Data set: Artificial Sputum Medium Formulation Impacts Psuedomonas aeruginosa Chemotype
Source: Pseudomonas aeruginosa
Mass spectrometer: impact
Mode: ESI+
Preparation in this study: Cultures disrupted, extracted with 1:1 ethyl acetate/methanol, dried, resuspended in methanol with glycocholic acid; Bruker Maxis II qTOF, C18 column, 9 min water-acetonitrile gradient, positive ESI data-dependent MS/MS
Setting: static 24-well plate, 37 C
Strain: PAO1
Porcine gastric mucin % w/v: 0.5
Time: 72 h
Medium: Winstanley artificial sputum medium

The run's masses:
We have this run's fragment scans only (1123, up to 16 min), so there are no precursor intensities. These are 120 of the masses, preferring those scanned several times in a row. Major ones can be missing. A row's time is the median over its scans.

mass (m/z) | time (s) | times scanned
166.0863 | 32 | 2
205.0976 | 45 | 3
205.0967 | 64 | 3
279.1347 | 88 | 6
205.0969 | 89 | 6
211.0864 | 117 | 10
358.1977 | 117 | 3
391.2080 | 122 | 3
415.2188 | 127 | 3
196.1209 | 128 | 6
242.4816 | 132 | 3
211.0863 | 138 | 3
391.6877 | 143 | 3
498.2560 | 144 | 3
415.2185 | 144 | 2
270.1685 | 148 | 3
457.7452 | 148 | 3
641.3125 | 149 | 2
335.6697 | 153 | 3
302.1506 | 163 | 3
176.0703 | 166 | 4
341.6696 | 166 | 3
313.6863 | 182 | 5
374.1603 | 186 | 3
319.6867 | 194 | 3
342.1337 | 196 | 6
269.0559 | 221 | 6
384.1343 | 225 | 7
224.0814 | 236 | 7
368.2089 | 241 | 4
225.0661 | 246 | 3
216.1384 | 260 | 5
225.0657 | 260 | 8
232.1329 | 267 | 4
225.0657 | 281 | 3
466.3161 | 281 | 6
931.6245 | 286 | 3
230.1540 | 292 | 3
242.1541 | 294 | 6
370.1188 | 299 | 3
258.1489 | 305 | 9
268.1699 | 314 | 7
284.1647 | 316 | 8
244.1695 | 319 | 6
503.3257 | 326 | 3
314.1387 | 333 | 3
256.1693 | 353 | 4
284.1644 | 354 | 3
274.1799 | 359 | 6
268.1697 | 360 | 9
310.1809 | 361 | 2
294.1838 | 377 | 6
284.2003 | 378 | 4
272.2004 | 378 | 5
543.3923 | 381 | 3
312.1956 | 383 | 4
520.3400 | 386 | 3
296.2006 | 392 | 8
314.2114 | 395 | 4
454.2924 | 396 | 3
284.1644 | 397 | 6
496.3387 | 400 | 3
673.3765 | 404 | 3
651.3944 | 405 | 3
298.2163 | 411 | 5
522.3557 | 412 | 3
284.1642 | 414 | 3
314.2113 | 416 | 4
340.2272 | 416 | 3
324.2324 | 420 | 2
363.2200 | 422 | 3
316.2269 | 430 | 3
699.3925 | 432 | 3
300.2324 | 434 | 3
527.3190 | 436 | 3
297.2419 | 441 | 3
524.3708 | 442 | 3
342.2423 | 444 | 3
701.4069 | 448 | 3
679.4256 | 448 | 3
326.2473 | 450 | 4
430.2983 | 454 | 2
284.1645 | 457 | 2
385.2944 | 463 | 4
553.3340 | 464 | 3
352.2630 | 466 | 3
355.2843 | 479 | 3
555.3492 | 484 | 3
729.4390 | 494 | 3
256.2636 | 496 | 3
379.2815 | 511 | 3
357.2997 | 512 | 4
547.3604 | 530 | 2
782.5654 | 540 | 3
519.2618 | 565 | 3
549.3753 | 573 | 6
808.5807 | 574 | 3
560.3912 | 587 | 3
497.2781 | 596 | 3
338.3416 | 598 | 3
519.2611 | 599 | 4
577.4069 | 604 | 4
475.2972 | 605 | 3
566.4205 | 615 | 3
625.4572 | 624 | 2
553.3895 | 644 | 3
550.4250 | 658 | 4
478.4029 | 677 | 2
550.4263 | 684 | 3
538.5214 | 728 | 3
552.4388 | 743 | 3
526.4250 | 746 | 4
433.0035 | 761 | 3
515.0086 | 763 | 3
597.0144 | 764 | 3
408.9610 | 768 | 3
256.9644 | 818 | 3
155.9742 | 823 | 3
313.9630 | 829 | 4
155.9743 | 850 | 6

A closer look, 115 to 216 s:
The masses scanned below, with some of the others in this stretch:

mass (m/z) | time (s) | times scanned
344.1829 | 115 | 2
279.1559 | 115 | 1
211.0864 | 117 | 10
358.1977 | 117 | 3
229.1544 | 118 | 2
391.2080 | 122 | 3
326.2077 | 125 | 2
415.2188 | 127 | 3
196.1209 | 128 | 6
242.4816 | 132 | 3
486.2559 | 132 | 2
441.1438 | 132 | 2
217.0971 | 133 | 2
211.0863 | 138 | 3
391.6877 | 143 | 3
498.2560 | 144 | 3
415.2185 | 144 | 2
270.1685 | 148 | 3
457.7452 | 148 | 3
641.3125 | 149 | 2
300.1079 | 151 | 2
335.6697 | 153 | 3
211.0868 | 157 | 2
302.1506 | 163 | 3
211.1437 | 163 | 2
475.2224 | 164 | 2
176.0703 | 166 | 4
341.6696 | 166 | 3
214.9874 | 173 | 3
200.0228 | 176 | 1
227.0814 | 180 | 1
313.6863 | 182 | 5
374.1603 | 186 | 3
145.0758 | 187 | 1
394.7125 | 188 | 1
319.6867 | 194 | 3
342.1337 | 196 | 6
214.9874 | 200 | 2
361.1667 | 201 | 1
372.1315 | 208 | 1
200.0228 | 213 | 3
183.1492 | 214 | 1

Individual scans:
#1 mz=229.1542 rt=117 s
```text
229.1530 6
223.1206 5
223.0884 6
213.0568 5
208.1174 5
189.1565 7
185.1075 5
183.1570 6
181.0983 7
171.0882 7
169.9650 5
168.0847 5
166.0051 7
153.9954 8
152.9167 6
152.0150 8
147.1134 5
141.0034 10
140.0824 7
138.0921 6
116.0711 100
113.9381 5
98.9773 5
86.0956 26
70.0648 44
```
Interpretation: Assigned ions: 116.0711 C5H10NO2+, 70.0648 C4H8N+. Ion C11H21N2O3+, likely [M+H]+ of C11H20N2O3; structure open. Estimated probability 0.95.
Candidates for C11H20N2O3 [M+H]+, with the chance of each: H-Ile-Pro-OH, CCC(C)C(N)C(=O)N1CCCC1C(=O)O, p=13% | Leucylproline, CC(C)CC(N)C(=O)N1CCCC1C(=O)O, p=10% | none of these, p=77%

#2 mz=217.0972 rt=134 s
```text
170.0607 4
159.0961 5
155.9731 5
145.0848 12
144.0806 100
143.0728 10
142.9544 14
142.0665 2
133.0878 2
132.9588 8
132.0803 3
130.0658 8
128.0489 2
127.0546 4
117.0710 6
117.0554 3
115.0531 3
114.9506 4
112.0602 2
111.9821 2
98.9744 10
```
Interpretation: Assigned ions: 170.0607 C11H8NO+, 144.0806 C10H10N+, 130.0658 C9H8N+. Ion C12H13N2O2+, likely [M+H]+ of C12H12N2O2; structure open. Estimated probability 0.91. Likely class: Indoles and derivatives.
Candidates for C12H12N2O2 [M+H]+, with the chance of each: N-[2-(1H-indol-3-yl)ethyl]-2-oxoacetamide, O=CC(=O)NCCc1c[nH]c2ccccc12, p=27% | O=CN(C=O)CCc1c[nH]c2ccccc12 (in silico), p=7% | none of these, p=66%

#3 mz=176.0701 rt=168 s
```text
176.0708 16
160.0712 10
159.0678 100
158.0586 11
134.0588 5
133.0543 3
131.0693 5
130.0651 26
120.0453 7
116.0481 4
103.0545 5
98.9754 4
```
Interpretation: Ion C10H10NO2+, likely [M+H]+ of C10H9NO2; structure open. A better scan would help confirm this. Estimated probability 0.91.
Candidates for C10H9NO2 [M+H]+, with the chance of each: Cc1cc(O)c2ccccc2[n+]1[O-] (in silico), p=15% | none of these, p=85%

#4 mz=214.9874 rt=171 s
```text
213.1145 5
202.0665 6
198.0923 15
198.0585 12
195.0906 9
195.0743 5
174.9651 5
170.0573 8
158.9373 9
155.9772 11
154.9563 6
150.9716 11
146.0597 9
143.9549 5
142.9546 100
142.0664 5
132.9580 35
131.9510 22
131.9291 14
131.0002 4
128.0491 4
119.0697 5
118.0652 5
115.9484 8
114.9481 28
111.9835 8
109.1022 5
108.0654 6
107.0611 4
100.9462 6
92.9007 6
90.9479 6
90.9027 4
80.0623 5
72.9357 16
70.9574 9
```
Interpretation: Reads as inorganic or metal-containing ion. Estimated probability 0.80.

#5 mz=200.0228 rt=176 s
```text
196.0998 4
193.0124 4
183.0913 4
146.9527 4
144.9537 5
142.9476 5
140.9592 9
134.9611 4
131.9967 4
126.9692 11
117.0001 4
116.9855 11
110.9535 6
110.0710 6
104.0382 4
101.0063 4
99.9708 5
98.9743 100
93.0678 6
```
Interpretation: Reads as inorganic or metal-containing ion. Estimated probability 0.80.

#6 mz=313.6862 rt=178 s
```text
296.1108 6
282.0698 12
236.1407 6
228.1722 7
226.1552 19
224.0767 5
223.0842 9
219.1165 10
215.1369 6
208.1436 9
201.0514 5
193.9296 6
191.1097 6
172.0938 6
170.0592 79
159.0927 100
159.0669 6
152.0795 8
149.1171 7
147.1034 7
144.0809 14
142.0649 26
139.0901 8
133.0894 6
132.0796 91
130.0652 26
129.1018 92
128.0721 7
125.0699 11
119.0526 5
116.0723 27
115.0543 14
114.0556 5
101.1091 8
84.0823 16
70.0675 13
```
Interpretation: No annotation.

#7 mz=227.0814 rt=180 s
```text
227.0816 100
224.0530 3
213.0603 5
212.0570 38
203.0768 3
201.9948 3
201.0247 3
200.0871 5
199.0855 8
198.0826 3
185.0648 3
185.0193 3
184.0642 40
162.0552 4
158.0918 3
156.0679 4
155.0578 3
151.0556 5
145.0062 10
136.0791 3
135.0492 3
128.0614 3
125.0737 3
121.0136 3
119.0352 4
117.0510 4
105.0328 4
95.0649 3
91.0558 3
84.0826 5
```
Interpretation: The ion is C13H11N2O2+. A better scan would help confirm this.

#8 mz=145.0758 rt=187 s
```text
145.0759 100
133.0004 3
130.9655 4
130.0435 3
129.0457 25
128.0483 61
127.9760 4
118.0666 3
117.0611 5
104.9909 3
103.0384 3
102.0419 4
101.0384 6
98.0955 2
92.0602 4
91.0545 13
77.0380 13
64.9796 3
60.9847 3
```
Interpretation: The ion is C9H9N2+. A better scan would help confirm this.

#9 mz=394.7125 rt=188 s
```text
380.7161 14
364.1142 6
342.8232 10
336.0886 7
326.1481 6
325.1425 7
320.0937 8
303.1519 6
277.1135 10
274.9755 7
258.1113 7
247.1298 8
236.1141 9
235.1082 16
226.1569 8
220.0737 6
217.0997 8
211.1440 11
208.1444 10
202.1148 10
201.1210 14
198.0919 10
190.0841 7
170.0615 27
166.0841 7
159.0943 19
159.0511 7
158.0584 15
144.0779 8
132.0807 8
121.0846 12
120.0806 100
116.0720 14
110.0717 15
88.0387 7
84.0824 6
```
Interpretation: Fragments with one fitting formula: 132.0807 C9H10N+, 120.0806 C8H10N+, 88.0387 C3H6NO2+.

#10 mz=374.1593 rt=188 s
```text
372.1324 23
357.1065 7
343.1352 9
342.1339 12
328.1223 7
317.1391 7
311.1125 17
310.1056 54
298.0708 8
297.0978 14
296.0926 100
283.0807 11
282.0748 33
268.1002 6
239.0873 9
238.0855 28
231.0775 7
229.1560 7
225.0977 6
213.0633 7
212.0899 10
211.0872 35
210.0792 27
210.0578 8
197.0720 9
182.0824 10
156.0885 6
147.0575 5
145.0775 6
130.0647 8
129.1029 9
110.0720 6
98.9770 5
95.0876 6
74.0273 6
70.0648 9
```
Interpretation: Tentative composition C20H24NO6+.

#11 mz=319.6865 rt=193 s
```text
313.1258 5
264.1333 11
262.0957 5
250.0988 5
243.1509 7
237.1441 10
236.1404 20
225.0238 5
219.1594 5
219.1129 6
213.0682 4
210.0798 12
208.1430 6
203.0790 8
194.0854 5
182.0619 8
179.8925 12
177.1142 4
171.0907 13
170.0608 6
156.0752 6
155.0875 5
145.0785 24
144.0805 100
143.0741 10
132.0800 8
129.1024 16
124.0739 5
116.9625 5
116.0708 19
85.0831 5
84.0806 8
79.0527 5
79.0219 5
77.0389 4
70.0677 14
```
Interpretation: Fragments with one fitting formula: 116.0708 C5H10NO2+, 84.0806 C5H10N+.

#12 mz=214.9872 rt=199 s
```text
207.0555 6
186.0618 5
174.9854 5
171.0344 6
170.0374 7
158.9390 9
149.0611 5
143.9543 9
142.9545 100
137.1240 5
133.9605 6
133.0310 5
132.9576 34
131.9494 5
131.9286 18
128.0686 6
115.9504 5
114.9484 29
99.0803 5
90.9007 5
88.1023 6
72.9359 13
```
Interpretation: Reads as inorganic or metal-containing ion. Estimated probability 0.80.

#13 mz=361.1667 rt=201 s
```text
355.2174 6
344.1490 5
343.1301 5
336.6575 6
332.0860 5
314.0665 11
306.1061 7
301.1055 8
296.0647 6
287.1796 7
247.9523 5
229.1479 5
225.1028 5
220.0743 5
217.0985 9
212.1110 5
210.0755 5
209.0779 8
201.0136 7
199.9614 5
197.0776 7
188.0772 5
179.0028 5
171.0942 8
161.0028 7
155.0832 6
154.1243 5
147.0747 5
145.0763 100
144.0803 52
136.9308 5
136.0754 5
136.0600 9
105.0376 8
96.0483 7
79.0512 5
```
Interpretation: Fragments with one fitting formula: 145.0763 C9H9N2+, 144.0803 C10H10N+.

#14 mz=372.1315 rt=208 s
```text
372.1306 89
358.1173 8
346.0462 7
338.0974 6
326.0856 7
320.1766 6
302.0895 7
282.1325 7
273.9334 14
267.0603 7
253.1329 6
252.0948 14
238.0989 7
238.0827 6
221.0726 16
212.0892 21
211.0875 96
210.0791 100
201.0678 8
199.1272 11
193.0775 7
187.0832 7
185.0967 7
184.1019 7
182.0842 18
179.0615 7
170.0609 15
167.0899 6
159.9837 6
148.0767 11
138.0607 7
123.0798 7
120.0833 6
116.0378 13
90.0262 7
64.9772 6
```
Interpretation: Assigned ions: 252.0948 C12H12F2N3O+, 211.0875 C13H11N2O+, 170.0609 C11H8NO+. Tentative composition C20H17F3N3O+. Estimated probability 0.66.
Candidates for C20H16F3N3O [M+H]+, with the chance of each: O=C(Nc1cccc(C(F)(F)F)c1)c1ccccc1NCc1ccncc1, p=40% | O=C(c1ccccc1NCc1ccncc1)N(c1ccccc1)C(F)(F)F, p=5% | none of these, p=55%

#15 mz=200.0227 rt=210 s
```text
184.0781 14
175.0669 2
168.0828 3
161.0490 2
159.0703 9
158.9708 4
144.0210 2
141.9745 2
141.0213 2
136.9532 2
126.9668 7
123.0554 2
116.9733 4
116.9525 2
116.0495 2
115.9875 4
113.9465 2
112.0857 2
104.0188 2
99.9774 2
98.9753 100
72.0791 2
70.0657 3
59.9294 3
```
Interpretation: Reads as calcium adduct ion (CaC6H10NO4+). Estimated probability 0.62.

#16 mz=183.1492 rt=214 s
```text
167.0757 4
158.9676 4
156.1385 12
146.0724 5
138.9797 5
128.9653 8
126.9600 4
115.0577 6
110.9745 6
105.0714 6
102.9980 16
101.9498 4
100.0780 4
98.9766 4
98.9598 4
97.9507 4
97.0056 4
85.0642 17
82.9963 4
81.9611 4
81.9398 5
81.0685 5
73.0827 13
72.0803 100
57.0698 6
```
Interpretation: The ion is C10H19N2O+. Estimated probability 0.99.

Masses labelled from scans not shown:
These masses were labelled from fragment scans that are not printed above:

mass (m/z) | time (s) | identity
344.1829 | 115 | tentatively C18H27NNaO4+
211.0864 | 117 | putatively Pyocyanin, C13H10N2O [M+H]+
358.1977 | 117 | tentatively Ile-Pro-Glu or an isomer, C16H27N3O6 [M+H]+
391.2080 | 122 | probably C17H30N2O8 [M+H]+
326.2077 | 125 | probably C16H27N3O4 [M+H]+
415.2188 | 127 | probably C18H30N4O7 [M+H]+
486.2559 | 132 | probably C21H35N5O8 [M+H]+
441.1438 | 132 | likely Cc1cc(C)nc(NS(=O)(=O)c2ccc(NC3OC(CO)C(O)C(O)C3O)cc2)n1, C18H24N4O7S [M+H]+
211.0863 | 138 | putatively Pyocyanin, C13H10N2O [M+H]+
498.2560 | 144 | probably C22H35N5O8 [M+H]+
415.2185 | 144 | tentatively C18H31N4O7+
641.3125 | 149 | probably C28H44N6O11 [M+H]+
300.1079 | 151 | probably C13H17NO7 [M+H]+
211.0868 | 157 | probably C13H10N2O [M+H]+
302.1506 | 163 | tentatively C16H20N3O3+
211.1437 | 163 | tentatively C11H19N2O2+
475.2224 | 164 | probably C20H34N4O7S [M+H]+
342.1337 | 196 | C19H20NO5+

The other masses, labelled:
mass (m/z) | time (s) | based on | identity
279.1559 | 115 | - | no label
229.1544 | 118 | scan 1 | probably C11H20N2O3 [M+H]+
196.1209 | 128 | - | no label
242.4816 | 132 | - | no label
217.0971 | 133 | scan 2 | probably C12H12N2O2 [M+H]+
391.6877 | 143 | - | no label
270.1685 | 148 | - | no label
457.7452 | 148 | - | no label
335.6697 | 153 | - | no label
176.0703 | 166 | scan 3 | probably C10H9NO2 [M+H]+
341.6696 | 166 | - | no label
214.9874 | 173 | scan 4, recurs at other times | probably an inorganic or metal-containing ion (perhaps background, or a peak's tail)
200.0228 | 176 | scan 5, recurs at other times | probably an inorganic or metal-containing ion (perhaps background, or a peak's tail)
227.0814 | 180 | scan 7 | probably C13H11N2O2+
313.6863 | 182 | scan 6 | no label
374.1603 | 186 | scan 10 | tentatively C20H24NO6+
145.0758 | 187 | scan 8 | probably C9H9N2+
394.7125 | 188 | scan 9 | no label
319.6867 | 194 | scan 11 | no label
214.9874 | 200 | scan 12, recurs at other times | probably an inorganic or metal-containing ion (perhaps background, or a peak's tail)
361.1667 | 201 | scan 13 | no label
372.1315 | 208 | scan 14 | tentatively C20H17F3N3O+
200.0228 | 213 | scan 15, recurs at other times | probably a calcium adduct ion (perhaps background, or a peak's tail)
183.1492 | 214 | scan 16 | C10H19N2O+